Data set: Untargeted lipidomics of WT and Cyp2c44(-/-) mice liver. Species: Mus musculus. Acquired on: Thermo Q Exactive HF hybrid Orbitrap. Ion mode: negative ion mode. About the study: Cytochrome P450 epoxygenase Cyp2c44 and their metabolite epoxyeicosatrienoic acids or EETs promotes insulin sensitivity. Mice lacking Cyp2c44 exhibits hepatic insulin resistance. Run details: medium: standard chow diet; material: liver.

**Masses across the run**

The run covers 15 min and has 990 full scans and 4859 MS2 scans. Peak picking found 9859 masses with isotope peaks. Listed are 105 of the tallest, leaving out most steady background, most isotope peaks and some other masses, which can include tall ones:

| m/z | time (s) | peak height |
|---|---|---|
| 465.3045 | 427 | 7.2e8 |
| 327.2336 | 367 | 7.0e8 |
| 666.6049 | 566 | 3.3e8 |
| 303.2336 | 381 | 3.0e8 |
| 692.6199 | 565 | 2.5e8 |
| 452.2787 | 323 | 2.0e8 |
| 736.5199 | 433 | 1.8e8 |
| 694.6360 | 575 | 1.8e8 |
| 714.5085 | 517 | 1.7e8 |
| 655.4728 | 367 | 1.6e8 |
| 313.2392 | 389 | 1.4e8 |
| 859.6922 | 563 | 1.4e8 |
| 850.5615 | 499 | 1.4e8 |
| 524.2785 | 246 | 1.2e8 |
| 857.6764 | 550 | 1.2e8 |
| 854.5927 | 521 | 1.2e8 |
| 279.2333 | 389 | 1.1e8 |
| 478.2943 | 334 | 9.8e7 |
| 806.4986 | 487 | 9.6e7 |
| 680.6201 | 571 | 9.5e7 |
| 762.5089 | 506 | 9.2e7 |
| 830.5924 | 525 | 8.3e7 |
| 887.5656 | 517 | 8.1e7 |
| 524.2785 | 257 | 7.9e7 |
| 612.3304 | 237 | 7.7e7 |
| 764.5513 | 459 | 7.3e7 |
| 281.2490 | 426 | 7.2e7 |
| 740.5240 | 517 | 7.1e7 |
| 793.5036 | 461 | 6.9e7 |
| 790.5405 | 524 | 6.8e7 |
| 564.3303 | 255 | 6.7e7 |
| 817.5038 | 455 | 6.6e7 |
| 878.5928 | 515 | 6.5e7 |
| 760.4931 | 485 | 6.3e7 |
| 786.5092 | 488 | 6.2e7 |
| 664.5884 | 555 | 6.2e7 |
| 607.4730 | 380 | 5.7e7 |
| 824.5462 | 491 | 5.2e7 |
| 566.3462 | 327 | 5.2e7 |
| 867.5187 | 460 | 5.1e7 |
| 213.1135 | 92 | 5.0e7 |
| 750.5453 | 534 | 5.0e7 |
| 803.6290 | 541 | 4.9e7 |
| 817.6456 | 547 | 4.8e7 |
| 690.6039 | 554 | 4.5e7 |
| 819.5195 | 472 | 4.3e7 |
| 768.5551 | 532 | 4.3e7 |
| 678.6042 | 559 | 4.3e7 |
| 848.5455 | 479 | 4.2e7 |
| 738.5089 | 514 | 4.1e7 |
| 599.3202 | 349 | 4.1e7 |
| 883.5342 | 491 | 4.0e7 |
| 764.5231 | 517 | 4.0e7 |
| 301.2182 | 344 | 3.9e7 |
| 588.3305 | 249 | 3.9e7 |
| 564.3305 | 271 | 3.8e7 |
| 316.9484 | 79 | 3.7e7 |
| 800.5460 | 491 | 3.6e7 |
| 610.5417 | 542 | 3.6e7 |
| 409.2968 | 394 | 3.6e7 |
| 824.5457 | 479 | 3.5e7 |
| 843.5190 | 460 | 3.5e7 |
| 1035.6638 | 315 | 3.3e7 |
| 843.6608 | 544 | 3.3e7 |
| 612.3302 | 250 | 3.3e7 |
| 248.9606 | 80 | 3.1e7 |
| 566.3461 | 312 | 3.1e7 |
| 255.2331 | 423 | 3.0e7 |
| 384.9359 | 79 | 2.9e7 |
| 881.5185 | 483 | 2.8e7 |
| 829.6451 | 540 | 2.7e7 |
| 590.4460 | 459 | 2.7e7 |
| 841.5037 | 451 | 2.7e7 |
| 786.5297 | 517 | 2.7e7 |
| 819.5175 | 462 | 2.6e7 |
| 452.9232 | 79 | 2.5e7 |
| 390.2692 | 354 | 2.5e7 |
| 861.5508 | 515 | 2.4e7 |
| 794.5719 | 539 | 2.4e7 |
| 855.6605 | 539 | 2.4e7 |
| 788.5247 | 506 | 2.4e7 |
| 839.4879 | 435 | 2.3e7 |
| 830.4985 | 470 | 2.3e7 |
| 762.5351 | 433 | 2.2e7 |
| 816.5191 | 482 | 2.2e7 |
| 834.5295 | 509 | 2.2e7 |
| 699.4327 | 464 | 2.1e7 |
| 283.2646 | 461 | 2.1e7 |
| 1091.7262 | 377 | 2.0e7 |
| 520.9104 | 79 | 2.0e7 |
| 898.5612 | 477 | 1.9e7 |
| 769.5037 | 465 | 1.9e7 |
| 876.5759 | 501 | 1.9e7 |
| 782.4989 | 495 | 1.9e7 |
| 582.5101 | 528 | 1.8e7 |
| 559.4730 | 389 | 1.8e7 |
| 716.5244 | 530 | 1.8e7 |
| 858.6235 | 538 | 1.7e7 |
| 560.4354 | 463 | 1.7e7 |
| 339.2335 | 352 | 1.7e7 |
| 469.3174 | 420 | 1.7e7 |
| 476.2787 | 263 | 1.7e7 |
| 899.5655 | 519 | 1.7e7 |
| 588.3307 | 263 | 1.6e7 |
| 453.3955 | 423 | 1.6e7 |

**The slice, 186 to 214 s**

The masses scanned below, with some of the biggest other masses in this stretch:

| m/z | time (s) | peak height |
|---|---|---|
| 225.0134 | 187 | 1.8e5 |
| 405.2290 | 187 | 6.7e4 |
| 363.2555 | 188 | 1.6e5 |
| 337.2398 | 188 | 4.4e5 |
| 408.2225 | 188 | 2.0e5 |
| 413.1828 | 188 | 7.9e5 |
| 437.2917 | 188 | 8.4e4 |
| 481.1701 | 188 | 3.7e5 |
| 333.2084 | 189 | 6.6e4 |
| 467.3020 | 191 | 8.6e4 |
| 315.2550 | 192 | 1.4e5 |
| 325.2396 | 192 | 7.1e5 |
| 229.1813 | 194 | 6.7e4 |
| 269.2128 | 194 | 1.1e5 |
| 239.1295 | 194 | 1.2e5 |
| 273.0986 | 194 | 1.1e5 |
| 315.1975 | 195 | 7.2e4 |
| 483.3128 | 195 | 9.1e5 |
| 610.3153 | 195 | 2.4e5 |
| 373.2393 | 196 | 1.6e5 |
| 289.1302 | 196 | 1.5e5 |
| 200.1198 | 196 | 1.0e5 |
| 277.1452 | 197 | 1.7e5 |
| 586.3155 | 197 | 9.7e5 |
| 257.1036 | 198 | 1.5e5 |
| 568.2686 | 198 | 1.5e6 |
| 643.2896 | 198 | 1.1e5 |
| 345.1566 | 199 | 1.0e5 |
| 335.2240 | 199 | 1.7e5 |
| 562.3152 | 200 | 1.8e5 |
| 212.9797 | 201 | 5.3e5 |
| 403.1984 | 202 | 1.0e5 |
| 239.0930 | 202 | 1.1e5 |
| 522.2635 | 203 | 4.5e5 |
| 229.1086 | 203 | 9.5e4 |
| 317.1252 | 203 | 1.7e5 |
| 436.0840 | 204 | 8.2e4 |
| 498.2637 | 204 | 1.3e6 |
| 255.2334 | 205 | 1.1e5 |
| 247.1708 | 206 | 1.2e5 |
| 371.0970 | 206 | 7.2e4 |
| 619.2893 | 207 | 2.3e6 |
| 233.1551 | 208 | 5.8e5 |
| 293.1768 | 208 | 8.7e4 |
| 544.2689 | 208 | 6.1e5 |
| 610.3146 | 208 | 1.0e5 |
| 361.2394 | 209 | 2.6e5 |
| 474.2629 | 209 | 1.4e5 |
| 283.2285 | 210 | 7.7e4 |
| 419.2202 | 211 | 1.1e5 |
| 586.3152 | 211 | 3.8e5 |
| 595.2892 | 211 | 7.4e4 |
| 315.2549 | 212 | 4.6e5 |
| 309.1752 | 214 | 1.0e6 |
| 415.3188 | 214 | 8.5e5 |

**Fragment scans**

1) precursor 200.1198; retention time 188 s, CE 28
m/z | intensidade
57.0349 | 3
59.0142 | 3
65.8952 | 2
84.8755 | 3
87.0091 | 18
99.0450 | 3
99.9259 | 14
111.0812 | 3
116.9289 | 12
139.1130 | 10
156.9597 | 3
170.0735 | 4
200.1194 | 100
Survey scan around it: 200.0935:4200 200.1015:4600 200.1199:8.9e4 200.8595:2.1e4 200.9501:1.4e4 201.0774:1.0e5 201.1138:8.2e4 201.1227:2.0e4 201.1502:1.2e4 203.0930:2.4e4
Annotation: Fragments with one fitting formula: 139.1130 C9H15O-.

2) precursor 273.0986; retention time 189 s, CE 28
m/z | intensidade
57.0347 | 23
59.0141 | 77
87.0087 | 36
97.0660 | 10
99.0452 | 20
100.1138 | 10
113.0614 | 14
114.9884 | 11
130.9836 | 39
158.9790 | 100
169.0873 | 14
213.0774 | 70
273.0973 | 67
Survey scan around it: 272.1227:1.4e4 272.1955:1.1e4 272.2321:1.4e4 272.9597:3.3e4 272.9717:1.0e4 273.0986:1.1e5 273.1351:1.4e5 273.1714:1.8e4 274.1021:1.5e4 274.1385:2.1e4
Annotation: The ion is C12H17O7-. (p = 0.92) The spectrum may be mixed.
Peaks:
273.0973: C12H17O7- precursor
213.0774: C10H13O5- loss of C2H4O2
169.0873: C9H13O3-
113.0614: C6H9O2-
99.0452: C5H7O2-
97.0660: C6H9O-
87.0087: C3H3O3-
59.0141: C2H3O2-
57.0347: C3H5O-

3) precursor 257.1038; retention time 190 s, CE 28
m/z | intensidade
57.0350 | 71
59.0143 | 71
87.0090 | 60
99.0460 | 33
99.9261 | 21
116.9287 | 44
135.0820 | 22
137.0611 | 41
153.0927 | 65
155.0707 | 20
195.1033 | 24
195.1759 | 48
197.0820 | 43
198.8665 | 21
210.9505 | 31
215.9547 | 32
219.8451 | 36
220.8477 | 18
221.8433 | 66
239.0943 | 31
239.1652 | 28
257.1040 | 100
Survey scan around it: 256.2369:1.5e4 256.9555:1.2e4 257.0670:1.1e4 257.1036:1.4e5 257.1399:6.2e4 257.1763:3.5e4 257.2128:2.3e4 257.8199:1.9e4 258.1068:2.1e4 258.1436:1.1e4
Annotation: The ion is C12H17O6-. This scan alone may not settle the call. (p = 0.97) The spectrum may be mixed.
Peaks:
257.1040: C12H17O6- precursor
197.0820: C10H13O4- loss of C2H4O2
195.1033: C11H15O3- loss of CH2O3
155.0707: C8H11O3-
153.0927: C9H13O2-
137.0611: C8H9O2-
135.0820: C9H11O-
99.0460: C5H7O2-
87.0090: C3H3O3-
59.0143: C2H3O2-
57.0350: C3H5O-

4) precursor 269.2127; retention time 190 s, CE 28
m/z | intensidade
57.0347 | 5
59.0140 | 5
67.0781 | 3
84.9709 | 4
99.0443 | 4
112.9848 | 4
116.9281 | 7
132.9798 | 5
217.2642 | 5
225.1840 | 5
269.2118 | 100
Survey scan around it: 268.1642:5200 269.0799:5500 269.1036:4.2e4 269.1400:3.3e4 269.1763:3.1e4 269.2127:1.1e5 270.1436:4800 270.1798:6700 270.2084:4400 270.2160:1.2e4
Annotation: Tentative composition C16H29O3-. The spectrum may be mixed.

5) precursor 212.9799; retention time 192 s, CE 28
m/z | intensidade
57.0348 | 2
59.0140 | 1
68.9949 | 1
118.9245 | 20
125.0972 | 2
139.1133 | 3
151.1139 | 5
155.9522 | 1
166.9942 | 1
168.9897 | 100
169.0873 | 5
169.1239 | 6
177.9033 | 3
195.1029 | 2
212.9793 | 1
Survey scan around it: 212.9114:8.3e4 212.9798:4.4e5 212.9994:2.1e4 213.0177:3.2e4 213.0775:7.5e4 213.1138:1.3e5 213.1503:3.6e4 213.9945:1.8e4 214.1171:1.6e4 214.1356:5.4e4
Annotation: [M-H]- of C4HF7O2; probably PFBA, O=C(O)C(F)(F)C(F)(F)C(F)(F)F or a near isomer. (p = 0.84).
Peaks:
212.9793: C4F7O2- precursor
168.9897: C3F7- loss of CO2
Possible structures for C4HF7O2 [M-H]- (probability):
PFBA, O=C(O)C(F)(F)C(F)(F)C(F)(F)F: 0.48
other: 0.52

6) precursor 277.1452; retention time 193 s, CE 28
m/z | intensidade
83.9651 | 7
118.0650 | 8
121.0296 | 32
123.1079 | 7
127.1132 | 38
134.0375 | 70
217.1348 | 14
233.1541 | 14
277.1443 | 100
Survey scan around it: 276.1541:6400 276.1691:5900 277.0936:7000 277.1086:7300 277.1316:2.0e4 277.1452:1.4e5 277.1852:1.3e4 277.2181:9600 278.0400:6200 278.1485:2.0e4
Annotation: Likely formula C16H22O4 ([M-H]-, ion C16H21O4-). (p = 0.96).
Peaks:
277.1443: C16H21O4- precursor
233.1541: C15H21O2- loss of CO2
134.0375: C8H6O2-•
127.1132: C8H15O-
121.0296: C7H5O2-

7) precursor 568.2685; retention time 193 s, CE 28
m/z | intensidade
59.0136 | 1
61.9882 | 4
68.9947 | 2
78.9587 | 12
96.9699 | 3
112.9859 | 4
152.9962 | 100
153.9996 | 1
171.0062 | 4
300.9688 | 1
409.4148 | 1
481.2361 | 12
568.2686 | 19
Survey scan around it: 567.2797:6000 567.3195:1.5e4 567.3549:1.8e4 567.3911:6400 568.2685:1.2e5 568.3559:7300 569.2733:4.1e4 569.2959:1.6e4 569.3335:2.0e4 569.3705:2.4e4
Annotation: Tentatively the lipid LPS 22:6 (C28H44NO9P, [M-H]-). (p = 0.54).
Peaks:
568.2686: C28H43NO9P- precursor
481.2361: C25H38O7P- loss of C3H5NO2
152.9962: C3H6O5P-
78.9587: O3P-

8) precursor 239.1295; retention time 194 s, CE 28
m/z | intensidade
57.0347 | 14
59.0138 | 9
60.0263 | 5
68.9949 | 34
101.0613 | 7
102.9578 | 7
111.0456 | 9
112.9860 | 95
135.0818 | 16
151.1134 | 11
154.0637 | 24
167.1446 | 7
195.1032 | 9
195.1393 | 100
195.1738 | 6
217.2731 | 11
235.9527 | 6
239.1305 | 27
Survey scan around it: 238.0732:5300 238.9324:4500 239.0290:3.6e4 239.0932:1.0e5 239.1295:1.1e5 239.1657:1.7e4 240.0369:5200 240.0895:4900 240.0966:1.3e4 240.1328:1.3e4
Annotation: Tentative composition C13H19O4-. (p = 0.75) The spectrum may be mixed.
Peaks:
239.1305: C13H19O4- precursor
195.1393: C12H19O2- loss of CO2
195.1032: C11H15O3- loss of C2H4O
167.1446: C11H19O- loss of C2O3
154.0637: C8H10O3-•
151.1134: C10H15O- loss of C3H4O3
135.0818: C9H11O-
111.0456: C6H7O2-
101.0613: C5H9O2-
59.0138: C2H3O2-
57.0347: C3H5O-

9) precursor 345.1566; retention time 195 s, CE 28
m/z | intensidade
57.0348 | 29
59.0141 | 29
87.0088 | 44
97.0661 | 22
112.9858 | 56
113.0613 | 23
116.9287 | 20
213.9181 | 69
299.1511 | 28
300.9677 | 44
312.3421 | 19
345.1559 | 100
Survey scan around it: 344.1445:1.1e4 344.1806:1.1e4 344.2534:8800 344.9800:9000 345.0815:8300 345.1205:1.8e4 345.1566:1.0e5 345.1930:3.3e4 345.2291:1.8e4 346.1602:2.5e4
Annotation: Tentative composition C16H25O8-. The call may need more than this one scan.

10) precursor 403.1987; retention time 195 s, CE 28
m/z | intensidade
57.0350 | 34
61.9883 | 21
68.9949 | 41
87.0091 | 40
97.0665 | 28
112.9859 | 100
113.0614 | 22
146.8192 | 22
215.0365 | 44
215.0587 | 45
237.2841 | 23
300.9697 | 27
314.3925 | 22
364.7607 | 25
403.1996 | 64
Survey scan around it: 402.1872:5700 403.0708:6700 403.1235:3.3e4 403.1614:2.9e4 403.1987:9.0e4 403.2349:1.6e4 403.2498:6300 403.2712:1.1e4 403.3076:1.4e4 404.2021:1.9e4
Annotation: Fragments with one fitting formula: 113.0614 C6H9O2-, 97.0665 C6H9O-, 87.0091 C3H3O3-, 57.0350 C3H5O-. The spectrum may be mixed.

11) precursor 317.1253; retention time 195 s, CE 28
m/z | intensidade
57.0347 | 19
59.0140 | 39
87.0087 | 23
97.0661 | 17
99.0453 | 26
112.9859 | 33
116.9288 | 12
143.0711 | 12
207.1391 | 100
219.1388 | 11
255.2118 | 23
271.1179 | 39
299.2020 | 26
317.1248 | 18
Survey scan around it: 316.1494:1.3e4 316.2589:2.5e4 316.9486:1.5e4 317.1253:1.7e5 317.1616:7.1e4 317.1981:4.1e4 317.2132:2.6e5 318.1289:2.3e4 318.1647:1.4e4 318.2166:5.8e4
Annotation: Fragments with one fitting formula: 99.0453 C5H7O2-, 97.0661 C6H9O-, 87.0087 C3H3O3-, 59.0140 C2H3O2-, 57.0347 C3H5O-. The spectrum may be mixed.

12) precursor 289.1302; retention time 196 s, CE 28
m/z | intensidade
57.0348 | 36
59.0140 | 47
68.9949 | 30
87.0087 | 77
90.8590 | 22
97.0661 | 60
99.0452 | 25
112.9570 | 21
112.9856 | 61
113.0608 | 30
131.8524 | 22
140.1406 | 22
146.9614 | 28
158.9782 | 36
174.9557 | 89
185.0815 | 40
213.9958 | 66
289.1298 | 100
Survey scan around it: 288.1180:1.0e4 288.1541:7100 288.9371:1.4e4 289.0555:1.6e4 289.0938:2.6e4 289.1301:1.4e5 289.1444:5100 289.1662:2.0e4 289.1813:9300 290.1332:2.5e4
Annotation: Probably not a sample metabolite as such: magnesium adduct ion, MgC12H24NO3Cl-. (p = 0.54)

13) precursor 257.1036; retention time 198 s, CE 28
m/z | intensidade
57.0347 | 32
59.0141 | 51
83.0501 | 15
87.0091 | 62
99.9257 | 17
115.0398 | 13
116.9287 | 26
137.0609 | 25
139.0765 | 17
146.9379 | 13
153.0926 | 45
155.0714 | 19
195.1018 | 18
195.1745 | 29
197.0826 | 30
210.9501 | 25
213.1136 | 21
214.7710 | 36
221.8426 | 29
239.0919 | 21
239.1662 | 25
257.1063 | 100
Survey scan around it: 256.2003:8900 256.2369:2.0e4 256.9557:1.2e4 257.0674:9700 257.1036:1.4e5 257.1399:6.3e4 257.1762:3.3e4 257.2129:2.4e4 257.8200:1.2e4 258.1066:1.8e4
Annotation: Neutral losses: CO2 to 213.1136, C2H4O2 to 197.0826. Ranked ion formulas (unconfirmed): C12H17O6-, score 0.87. Under C12H17O6-: assigned ions: 213.1136 C11H17O4-, 197.0826 C10H13O4-, 155.0714 C8H11O3-, 153.0926 C9H13O2-, 139.0765 C8H11O2-, 137.0609 C8H9O2-, 115.0398 C5H7O3-, 87.0091 C3H3O3-, 83.0501 C5H7O-, 59.0141 C2H3O2-, 57.0347 C3H5O-. The spectrum may be mixed.

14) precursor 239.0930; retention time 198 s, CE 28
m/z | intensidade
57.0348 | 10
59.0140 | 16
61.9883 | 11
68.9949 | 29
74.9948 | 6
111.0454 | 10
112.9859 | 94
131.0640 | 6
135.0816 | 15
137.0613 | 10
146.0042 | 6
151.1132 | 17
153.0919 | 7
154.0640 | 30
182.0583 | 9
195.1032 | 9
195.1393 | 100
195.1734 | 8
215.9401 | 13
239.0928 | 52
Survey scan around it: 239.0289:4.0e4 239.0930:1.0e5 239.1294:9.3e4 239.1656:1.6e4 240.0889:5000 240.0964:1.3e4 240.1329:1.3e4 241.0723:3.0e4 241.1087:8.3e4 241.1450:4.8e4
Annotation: The ion is C12H15O5-. Some main peaks are unassigned, so the spectrum may be mixed. The spectrum may be mixed.

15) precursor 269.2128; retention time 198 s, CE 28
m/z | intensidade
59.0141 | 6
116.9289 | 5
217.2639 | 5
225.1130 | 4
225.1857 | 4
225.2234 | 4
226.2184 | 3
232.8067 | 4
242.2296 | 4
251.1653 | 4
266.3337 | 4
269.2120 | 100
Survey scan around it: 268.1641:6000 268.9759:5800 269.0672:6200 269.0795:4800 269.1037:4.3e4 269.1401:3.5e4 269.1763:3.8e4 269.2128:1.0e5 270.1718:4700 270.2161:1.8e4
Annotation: Tentative composition C16H29O3-. The spectrum may be mixed.

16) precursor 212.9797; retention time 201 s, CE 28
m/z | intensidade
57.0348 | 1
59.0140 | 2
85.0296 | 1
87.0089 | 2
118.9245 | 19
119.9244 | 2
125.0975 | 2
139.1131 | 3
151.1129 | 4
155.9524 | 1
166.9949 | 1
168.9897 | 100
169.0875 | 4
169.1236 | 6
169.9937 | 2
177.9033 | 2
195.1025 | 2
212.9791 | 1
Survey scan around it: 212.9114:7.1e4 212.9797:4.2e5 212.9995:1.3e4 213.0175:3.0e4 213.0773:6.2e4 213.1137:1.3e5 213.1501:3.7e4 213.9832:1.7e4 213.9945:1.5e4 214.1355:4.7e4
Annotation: [M-H]- of C4HF7O2; probably PFBA, O=C(O)C(F)(F)C(F)(F)C(F)(F)F or a near isomer. (p = 0.84).
Peaks:
212.9791: C4F7O2- precursor
168.9897: C3F7- loss of CO2
Possible structures for C4HF7O2 [M-H]- (probability):
PFBA, O=C(O)C(F)(F)C(F)(F)C(F)(F)F: 0.48
other: 0.52

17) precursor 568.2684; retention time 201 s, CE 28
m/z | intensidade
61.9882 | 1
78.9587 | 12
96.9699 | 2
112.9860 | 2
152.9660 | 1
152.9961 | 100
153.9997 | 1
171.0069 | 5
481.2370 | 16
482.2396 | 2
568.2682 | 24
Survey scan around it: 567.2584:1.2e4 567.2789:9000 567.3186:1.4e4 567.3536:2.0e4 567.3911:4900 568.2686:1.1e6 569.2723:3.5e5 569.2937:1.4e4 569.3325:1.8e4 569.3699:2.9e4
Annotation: The ion is C28H43NO9P-. (p = 1.00).
Peaks:
568.2682: C28H43NO9P- precursor
481.2370: C25H38O7P- loss of C3H5NO2
171.0069: C3H8O6P-
152.9961: C3H6O5P-
78.9587: O3P-

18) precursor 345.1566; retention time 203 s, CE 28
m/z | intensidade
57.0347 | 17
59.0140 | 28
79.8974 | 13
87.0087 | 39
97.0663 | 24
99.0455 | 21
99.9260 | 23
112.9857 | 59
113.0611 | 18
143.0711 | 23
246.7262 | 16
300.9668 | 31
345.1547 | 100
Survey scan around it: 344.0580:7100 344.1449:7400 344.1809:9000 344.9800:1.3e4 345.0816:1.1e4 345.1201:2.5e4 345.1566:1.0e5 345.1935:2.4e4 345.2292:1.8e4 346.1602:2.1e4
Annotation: Probably not a sample metabolite as such: magnesium adduct ion, MgC15H28NO4Cl-. (p = 0.52)

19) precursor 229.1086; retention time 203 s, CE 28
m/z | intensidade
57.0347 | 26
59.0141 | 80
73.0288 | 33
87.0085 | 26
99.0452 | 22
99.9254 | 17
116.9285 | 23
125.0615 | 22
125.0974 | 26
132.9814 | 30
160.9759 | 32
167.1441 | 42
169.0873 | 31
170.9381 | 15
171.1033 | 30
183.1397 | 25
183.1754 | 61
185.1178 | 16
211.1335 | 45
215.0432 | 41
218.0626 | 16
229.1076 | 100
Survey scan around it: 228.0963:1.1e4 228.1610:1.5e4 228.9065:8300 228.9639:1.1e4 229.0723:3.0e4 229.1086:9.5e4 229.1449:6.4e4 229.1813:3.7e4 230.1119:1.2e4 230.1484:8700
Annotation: The ion is C11H17O5-. The spectrum may be mixed.

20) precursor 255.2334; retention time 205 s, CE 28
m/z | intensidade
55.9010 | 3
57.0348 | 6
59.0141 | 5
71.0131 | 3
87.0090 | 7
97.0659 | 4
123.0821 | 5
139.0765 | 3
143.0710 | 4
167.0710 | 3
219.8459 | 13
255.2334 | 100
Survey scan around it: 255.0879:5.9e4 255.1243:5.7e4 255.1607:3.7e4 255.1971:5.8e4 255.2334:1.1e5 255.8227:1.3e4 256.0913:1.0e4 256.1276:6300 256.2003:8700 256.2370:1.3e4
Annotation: The ion is C16H31O2-. The spectrum may be mixed.

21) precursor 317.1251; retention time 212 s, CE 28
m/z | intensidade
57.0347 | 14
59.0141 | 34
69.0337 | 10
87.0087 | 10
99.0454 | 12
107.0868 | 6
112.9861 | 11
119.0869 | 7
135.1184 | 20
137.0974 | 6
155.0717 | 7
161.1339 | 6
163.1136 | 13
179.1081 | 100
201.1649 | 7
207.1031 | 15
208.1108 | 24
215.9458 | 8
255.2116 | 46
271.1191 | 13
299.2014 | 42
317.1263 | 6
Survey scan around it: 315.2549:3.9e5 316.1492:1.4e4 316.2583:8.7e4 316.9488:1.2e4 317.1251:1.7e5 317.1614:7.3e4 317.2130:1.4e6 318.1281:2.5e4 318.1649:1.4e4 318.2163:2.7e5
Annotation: Tentative composition C14H21O8-. Another ion of the same compound would help confirm this. (p = 0.84) The spectrum may be mixed.
Peaks:
317.1263: C14H21O8- precursor
271.1191: C13H19O6- loss of CH2O2
208.1108: C12H16O3-•
207.1031: C12H15O3-
179.1081: C11H15O2-
163.1136: C11H15O-
161.1339: C12H17-
155.0717: C8H11O3-
137.0974: C9H13O-
135.1184: C10H15-
119.0869: C9H11-
107.0868: C8H11-
99.0454: C5H7O2-
87.0087: C3H3O3-
59.0141: C2H3O2-
57.0347: C3H5O-

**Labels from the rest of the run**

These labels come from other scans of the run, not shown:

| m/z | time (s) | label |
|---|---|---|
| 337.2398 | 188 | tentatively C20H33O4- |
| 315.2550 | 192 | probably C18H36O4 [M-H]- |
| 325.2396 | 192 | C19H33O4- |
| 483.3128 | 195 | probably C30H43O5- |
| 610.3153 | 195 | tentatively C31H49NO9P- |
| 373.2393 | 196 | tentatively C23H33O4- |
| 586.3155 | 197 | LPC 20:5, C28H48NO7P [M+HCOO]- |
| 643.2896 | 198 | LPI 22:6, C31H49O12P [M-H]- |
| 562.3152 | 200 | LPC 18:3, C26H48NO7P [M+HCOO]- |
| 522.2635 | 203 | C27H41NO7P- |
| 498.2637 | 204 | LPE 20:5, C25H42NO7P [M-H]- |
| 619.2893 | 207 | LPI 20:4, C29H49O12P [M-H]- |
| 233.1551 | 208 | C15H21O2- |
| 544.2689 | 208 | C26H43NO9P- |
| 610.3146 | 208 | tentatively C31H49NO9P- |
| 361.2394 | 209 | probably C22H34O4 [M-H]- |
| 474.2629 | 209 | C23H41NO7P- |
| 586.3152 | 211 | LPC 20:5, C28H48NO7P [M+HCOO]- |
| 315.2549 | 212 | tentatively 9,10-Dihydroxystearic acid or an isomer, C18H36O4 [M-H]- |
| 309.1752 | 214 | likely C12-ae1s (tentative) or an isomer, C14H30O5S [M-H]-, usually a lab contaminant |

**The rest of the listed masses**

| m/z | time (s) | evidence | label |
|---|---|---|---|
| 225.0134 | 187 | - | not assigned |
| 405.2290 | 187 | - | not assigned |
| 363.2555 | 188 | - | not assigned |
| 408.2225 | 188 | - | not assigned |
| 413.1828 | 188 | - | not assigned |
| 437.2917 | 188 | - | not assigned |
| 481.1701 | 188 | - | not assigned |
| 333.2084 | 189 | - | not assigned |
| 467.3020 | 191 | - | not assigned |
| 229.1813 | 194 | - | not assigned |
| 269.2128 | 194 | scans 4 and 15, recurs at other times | tentatively C16H29O3- (the spectrum may be mixed) (perhaps background, or a peak's tail) |
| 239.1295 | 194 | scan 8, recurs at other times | tentatively C13H19O4- (the spectrum may be mixed) (perhaps background, or a peak's tail) |
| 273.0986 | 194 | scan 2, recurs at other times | C12H17O7- (the spectrum may be mixed) (perhaps background, or a peak's tail) |
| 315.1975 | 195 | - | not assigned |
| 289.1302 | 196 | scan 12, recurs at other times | probably a magnesium adduct ion (perhaps background, or a peak's tail) |
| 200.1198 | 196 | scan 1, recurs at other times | not assigned (perhaps background, or a peak's tail) |
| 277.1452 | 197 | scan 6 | probably C16H22O4 [M-H]- |
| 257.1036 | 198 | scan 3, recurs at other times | probably C12H17O6- (the spectrum may be mixed) (perhaps background, or a peak's tail) |
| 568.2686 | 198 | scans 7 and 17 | tentatively LPS 22:6, C28H44NO9P [M-H]- |
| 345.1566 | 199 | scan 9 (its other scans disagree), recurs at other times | tentatively C16H25O8- (perhaps background, or a peak's tail) |
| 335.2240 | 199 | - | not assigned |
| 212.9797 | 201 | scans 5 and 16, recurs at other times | likely PFBA or an isomer, C4HF7O2 [M-H]-, usually a lab contaminant (perhaps background, or a peak's tail) |
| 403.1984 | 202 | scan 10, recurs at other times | not assigned (perhaps background, or a peak's tail) |
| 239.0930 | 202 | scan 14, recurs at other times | probably C12H15O5- (the spectrum may be mixed) (perhaps background, or a peak's tail) |
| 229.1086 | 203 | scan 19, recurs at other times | probably C11H17O5- (the spectrum may be mixed) (perhaps background, or a peak's tail) |
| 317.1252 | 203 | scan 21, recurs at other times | tentatively C14H21O8- (the spectrum may be mixed) (perhaps background, or a peak's tail) |
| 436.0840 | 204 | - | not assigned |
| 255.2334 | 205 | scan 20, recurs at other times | probably C16H31O2- (the spectrum may be mixed) (perhaps background, or a peak's tail) |
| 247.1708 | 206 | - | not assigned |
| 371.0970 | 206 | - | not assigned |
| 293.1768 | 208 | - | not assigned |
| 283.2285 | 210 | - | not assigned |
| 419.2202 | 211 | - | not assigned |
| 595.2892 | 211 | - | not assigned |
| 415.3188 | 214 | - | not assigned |